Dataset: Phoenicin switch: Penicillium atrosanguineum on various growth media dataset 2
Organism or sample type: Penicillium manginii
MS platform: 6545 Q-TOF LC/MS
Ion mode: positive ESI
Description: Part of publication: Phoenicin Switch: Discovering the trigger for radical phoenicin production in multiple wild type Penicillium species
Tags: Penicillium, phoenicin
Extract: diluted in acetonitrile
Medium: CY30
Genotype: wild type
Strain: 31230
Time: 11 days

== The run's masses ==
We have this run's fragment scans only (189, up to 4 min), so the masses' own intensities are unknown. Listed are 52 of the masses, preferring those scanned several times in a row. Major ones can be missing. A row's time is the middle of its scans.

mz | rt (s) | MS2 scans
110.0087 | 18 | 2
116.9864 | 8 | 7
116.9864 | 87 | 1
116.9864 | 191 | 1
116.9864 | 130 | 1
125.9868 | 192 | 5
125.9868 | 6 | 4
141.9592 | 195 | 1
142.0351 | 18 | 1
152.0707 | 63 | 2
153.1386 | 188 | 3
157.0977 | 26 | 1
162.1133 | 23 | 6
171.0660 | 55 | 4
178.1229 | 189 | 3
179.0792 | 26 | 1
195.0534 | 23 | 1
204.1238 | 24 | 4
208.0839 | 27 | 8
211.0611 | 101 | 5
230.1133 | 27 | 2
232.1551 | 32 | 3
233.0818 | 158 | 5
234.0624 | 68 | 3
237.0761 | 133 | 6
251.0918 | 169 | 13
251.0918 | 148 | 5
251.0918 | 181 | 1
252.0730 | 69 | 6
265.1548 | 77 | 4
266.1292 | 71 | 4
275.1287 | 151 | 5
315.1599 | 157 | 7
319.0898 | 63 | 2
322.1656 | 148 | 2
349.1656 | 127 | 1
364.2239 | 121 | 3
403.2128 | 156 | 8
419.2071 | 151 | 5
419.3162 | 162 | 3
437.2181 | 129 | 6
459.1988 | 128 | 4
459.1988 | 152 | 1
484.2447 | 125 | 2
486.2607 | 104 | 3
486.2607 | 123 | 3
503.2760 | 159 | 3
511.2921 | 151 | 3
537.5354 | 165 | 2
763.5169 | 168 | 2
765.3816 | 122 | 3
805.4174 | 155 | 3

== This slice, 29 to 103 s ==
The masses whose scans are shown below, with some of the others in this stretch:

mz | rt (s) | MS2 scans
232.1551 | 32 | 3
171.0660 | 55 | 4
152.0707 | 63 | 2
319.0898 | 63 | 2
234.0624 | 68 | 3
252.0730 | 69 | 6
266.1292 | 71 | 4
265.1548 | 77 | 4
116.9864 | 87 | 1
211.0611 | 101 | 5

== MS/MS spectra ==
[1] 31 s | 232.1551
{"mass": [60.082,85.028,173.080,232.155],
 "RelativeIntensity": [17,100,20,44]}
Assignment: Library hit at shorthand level: CAR 4:0 | C11H22NO4 | [M]+. (acylcarnitine).
Annotated peaks: 60.082 C3H10N+; 85.028 C4H5O2+; 173.080 C8H13O4+; 232.155 C11H22NO4+ precursor

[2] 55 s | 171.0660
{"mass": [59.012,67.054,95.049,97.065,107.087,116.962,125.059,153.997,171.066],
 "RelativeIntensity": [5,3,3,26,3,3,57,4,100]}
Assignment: Likely formula C8H10O4 ([M+H]+, ion C8H11O4+). Confidence 0.94.
Candidates for C8H10O4 [M+H]+, with the chance of each: 0.25 5-(hydroxymethyl)-4-methoxy-6-methylpyran-2-one, COc1cc(=O)oc(C)c1CO; 0.19 Pyrenocine R, COc1cc(=O)oc(CO)c1C; 0.15 5-hydroxy-4-methoxy-5-prop-1-en-2-ylfuran-2-one, C=C(C)C1(O)OC(=O)C=C1OC; 0.09 Penicillic acid, C=C(C)C(=O)C(=CC(=O)O)OC; 0.03 Xylaripyrone A, COc1cc(CO)oc(=O)c1C; 0.29 other
Annotated peaks: 59.012 C2H3O2+; 67.054 C5H7+; 95.049 C6H7O+; 97.065 C6H9O+; 125.059 C7H9O2+; 171.066 C8H11O4+ precursor

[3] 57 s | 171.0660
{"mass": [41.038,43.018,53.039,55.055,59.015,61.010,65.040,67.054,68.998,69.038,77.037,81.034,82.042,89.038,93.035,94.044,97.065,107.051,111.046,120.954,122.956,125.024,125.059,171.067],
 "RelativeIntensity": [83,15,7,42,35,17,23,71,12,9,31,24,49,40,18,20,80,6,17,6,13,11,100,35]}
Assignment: Likely formula C8H10O4 ([M+H]+, ion C8H11O4+). Confidence 0.93.
Candidates for C8H10O4 [M+H]+, with the chance of each: 0.18 5-hydroxy-4-methoxy-5-prop-1-en-2-ylfuran-2-one, C=C(C)C1(O)OC(=O)C=C1OC; 0.18 5-(hydroxymethyl)-4-methoxy-6-methylpyran-2-one, COc1cc(=O)oc(C)c1CO; 0.09 Pyrenocine R, COc1cc(=O)oc(CO)c1C; 0.04 Xylaripyrone A, COc1cc(CO)oc(=O)c1C; 0.51 other
Annotated peaks: 41.038 C3H5+; 43.018 C2H3O+; 53.039 C4H5+; 55.055 C4H7+; 65.040 C5H5+; 67.054 C5H7+; 68.998 C3HO2+; 77.037 C6H5+; 81.034 C5H5O+; 89.038 C7H5+; 93.035 C6H5O+; 97.065 C6H9O+; 125.024 C6H5O3+; 125.059 C7H9O2+

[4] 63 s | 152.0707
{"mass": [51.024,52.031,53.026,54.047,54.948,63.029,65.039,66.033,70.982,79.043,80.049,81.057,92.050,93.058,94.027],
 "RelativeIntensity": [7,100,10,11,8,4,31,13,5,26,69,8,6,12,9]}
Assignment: Composition C8H10NO2+; not identified further. Confidence 0.98.
Annotated peaks: 51.024 C4H3+; 65.039 C5H5+; 66.033 C4H4N+; 80.049 C5H6N+; 92.050 C6H6N+; 94.027 C5H4NO+

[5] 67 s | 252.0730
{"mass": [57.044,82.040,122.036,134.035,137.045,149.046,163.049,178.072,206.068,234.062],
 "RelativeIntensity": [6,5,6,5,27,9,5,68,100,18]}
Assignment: Likely formula C9H9N5O4 ([M+H]+, ion C9H10N5O4+). Confidence 0.98.
Candidates for C9H9N5O4 [M+H]+, with the chance of each: 0.09 2-amino-4-methoxy-8-methyl-7-oxopteridine-6-carboxylic acid, COc1nc(N)nc2c1nc(C(=O)O)c(=O)n2C; 0.08 2-amino-3,8-dimethyl-4,7-dioxopteridine-6-carboxylic acid, Cn1c(N)nc2c(nc(C(=O)O)c(=O)n2C)c1=O; 0.05 Cn1c(=O)c(CC(=O)O)nc2c(O)nc(=N)[nH]c21 (in silico); 0.78 other
Annotated peaks: 57.044 C2H5N2+; 82.040 C3H4N3+; 134.035 C6H4N3O+; 137.045 C5H5N4O+; 149.046 C6H5N4O+; 163.049 C8H7N2O2+; 178.072 C7H8N5O+; 206.068 C8H8N5O2+; 234.062 C9H8N5O3+

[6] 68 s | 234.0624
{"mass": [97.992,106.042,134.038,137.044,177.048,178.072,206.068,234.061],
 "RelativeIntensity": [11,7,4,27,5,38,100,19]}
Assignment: Comes out with scan 5, and together they fit one molecule, C9H9N5O4, as [M+H]+ there and [M+H-H2O]+ here. So this ion is probably C9H8N5O3+.
Annotated peaks: 137.044 C5H5N4O+; 178.072 C7H8N5O+; 206.068 C8H8N5O2+; 234.061 C9H8N5O3+ precursor

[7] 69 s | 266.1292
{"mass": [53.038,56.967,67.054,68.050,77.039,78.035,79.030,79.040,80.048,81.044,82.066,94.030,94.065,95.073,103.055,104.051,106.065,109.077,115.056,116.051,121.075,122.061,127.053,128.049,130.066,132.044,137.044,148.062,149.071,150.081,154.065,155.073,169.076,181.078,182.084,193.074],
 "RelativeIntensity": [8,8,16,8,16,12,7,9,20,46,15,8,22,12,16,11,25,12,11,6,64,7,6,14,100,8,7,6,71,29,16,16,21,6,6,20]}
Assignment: Likely formula C16H15N3O ([M+H]+, ion C16H16N3O+). Confidence 0.93.
Annotated peaks: 53.038 C4H5+; 67.054 C5H7+; 68.050 C4H6N+; 77.039 C6H5+; 78.035 C5H4N+; 79.030 C4H3N2+; 80.048 C5H6N+; 81.044 C4H5N2+; 82.066 C5H8N+; 94.065 C6H8N+; 103.055 C8H7+; 104.051 C7H6N+; 106.065 C7H8N+; 109.077 C6H9N2+; 115.056 C9H7+; 121.075 C7H9N2+; 122.061 C7H8NO+; 127.053 C10H7+; 128.049 C9H6N+; 130.066 C9H8N+; 132.044 C8H6NO+; 149.071 C8H9N2O+; 154.065 C11H8N+; 169.076 C11H9N2+; 181.078 C12H9N2+; 193.074 C13H9N2+

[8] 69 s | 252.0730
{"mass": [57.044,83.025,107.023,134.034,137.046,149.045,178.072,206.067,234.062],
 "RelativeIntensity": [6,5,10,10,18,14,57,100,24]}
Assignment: Likely formula C9H9N5O4 ([M+H]+, ion C9H10N5O4+). Confidence 0.99.
Candidates for C9H9N5O4 [M+H]+, with the chance of each: 0.09 2-amino-4-methoxy-8-methyl-7-oxopteridine-6-carboxylic acid, COc1nc(N)nc2c1nc(C(=O)O)c(=O)n2C; 0.08 2-amino-3,8-dimethyl-4,7-dioxopteridine-6-carboxylic acid, Cn1c(N)nc2c(nc(C(=O)O)c(=O)n2C)c1=O; 0.05 Cn1c(=O)c(CC(=O)O)nc2c(O)nc(=N)[nH]c21 (in silico); 0.78 other
Annotated peaks: 57.044 C2H5N2+; 83.025 C3H3N2O+; 107.023 C5H3N2O+; 134.034 C6H4N3O+; 137.046 C5H5N4O+; 149.045 C6H5N4O+; 178.072 C7H8N5O+; 206.067 C8H8N5O2+; 234.062 C9H8N5O3+

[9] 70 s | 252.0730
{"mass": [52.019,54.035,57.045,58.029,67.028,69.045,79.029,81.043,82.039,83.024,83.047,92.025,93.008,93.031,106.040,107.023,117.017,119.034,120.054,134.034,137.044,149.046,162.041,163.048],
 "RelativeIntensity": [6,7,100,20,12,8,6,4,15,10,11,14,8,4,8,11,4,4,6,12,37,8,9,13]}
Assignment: Likely formula C9H9N5O4 ([M+H]+, ion C9H10N5O4+). Confidence 0.95.
Annotated peaks: 52.019 C3H2N+; 54.035 C3H4N+; 57.045 C2H5N2+; 58.029 C2H4NO+; 67.028 C3H3N2+; 69.045 C3H5N2+; 79.029 C4H3N2+; 81.043 C4H5N2+; 82.039 C3H4N3+; 83.024 C3H3N2O+; 92.025 C4H2N3+; 93.008 C4HN2O+; 106.040 C5H4N3+; 107.023 C5H3N2O+; 120.054 C6H6N3+; 134.034 C6H4N3O+; 137.044 C5H5N4O+; 149.046 C6H5N4O+; 162.041 C6H4N5O+

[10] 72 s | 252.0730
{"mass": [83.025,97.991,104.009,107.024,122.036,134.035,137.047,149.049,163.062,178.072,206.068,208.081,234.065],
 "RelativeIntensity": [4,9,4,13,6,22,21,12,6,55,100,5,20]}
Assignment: Likely formula C9H9N5O4 ([M+H]+, ion C9H10N5O4+). Confidence 0.97.
Candidates for C9H9N5O4 [M+H]+, with the chance of each: 0.09 2-amino-4-methoxy-8-methyl-7-oxopteridine-6-carboxylic acid, COc1nc(N)nc2c1nc(C(=O)O)c(=O)n2C; 0.08 2-amino-3,8-dimethyl-4,7-dioxopteridine-6-carboxylic acid, Cn1c(N)nc2c(nc(C(=O)O)c(=O)n2C)c1=O; 0.05 Cn1c(=O)c(CC(=O)O)nc2c(O)nc(=N)[nH]c21 (in silico); 0.78 other
Annotated peaks: 83.025 C3H3N2O+; 107.024 C5H3N2O+; 122.036 C5H4N3O+; 134.035 C6H4N3O+; 163.062 C7H7N4O+; 178.072 C7H8N5O+; 206.068 C8H8N5O2+; 208.081 C8H10N5O2+

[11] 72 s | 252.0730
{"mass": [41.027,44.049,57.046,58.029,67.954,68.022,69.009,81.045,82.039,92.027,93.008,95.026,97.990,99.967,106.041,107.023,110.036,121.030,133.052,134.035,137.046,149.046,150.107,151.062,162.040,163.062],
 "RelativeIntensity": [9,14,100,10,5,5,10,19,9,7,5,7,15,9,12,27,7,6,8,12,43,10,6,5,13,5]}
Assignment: Likely formula C9H9N5O4 ([M+H]+, ion C9H10N5O4+). Confidence 0.91.
Annotated peaks: 44.049 C2H6N+; 57.046 C2H5N2+; 58.029 C2H4NO+; 69.009 C2HN2O+; 81.045 C4H5N2+; 82.039 C3H4N3+; 93.008 C4HN2O+; 95.026 C4H3N2O+; 107.023 C5H3N2O+; 134.035 C6H4N3O+; 137.046 C5H5N4O+; 149.046 C6H5N4O+; 151.062 C6H7N4O+; 162.040 C6H4N5O+; 163.062 C7H7N4O+

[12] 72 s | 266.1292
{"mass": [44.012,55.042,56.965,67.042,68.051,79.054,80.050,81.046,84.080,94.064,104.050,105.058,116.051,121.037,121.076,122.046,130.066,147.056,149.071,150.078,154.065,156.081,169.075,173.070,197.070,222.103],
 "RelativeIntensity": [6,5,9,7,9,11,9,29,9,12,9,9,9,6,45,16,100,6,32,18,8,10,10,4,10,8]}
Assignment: Likely formula C16H15N3O ([M+H]+, ion C16H16N3O+). Confidence 0.94.
Annotated peaks: 44.012 CH2NO+; 68.051 C4H6N+; 79.054 C6H7+; 80.050 C5H6N+; 81.046 C4H5N2+; 84.080 C5H10N+; 94.064 C6H8N+; 104.050 C7H6N+; 116.051 C8H6N+; 121.076 C7H9N2+; 130.066 C9H8N+; 147.056 C8H7N2O+; 149.071 C8H9N2O+; 154.065 C11H8N+; 156.081 C11H10N+; 169.075 C11H9N2+; 173.070 C10H9N2O+; 197.070 C12H9N2O+; 222.103 C14H12N3+

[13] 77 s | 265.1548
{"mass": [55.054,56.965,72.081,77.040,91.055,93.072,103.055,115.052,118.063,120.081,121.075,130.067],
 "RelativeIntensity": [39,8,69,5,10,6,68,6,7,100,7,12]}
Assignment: Tentative: Valylphenylalanine (C14H20N2O3, [M+H]+), CC(C)C(N)C(=O)NC(Cc1ccccc1)C(=O)O, or a close isomer. Belongs to Carboxylic acids and derivatives.
Annotated peaks: 55.054 C4H7+; 72.081 C4H10N+; 77.040 C6H5+; 91.055 C7H7+; 93.072 C7H9+; 103.055 C8H7+; 120.081 C8H10N+

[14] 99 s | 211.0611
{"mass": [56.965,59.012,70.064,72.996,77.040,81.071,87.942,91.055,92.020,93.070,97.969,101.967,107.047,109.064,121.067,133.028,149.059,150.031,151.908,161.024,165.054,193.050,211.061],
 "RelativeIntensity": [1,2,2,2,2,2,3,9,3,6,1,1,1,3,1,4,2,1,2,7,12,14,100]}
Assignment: Best formula C10H10O5 as [M+H]+; not identified further.
Annotated peaks: 59.012 C2H3O2+; 77.040 C6H5+; 81.071 C6H9+; 91.055 C7H7+; 93.070 C7H9+; 107.047 C7H7O+; 109.064 C7H9O+; 133.028 C8H5O2+; 149.059 C9H9O2+; 161.024 C9H5O3+; 165.054 C9H9O3+; 193.050 C10H9O4+; 211.061 C10H11O5+ precursor

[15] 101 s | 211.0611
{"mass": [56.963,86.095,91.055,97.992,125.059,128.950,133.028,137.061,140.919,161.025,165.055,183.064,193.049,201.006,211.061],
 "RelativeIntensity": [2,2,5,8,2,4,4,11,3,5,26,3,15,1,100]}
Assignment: Composition C10H11O5+; not identified further. Confidence 0.90.
Annotated peaks: 91.055 C7H7+; 125.059 C7H9O2+; 133.028 C8H5O2+; 137.061 C8H9O2+; 165.055 C9H9O3+; 183.064 C9H11O4+; 193.049 C10H9O4+; 211.061 C10H11O5+ precursor

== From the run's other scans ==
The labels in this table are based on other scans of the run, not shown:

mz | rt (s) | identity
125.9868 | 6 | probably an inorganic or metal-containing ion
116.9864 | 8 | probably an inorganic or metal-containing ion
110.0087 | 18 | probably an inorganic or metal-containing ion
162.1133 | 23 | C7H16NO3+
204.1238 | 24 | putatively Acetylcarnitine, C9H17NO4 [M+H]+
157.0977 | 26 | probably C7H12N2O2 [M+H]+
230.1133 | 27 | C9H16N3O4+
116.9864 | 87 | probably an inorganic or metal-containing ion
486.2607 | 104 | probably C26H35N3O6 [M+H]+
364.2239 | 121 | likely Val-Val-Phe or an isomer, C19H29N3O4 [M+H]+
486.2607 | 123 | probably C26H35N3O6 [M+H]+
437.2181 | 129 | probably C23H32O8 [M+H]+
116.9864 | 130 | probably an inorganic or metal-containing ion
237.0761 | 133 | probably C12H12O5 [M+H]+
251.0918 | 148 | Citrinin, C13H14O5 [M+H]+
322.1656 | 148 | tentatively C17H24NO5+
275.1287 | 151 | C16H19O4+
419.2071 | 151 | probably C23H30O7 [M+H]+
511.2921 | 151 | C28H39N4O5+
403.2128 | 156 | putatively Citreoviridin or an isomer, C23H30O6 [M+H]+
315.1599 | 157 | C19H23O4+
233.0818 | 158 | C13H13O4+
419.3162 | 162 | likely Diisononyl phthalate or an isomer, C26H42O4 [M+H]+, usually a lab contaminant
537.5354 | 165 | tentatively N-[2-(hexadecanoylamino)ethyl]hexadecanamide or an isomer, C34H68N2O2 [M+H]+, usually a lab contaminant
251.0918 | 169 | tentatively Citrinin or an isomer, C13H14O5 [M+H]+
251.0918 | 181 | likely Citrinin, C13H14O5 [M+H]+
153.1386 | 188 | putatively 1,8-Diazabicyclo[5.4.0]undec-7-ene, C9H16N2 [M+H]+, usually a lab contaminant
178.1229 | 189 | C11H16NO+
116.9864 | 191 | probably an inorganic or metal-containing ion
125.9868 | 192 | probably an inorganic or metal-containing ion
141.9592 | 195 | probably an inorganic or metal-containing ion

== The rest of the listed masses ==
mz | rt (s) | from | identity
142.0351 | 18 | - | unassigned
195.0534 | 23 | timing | probably [M+K]+ of the molecule that gives 157.0977 (C7H12N2O2)
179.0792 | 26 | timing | probably [M+Na]+ of the molecule that gives 157.0977 (C7H12N2O2)
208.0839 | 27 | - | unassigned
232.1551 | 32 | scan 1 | putatively CAR 4:0, C11H22NO4 [M]+
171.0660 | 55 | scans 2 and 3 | probably C8H10O4 [M+H]+
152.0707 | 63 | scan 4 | C8H10NO2+
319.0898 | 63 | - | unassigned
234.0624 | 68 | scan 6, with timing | probably [M+H-H2O]+ of the molecule that gives 252.0730 (C9H9N5O4)
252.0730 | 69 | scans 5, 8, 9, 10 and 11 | probably C9H9N5O4 [M+H]+
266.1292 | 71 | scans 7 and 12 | probably C16H15N3O [M+H]+
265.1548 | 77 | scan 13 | tentatively Valylphenylalanine or an isomer, C14H20N2O3 [M+H]+
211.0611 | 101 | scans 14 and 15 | probably C10H10O5 [M+H]+
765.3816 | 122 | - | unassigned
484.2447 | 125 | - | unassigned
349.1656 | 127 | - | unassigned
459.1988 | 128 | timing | probably [M+Na]+ of the molecule that gives 437.2181 (C23H32O8)
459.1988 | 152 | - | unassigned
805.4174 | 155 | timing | probably [2M+H]+ of the molecule that gives 403.2128 (putatively Citreoviridin or an isomer)
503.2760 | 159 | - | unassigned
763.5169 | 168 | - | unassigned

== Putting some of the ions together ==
- At 26 s, 3 masses probably come from one molecule, C7H12N2O2: 157.0977 [M+H]+, 179.0792 [M+Na]+ and 195.0534 [M+K]+.
- At 69 s, 2 masses probably come from one molecule, C9H9N5O4: 252.0730 [M+H]+ and 234.0624 [M+H-H2O]+.
- At 129 s, 2 masses probably come from one molecule, C23H32O8: 437.2181 [M+H]+ and 459.1988 [M+Na]+.
- At 156 s, 2 masses probably come from one molecule, putatively Citreoviridin or an isomer (C23H30O6): 403.2128 [M+H]+ and 805.4174 [2M+H]+.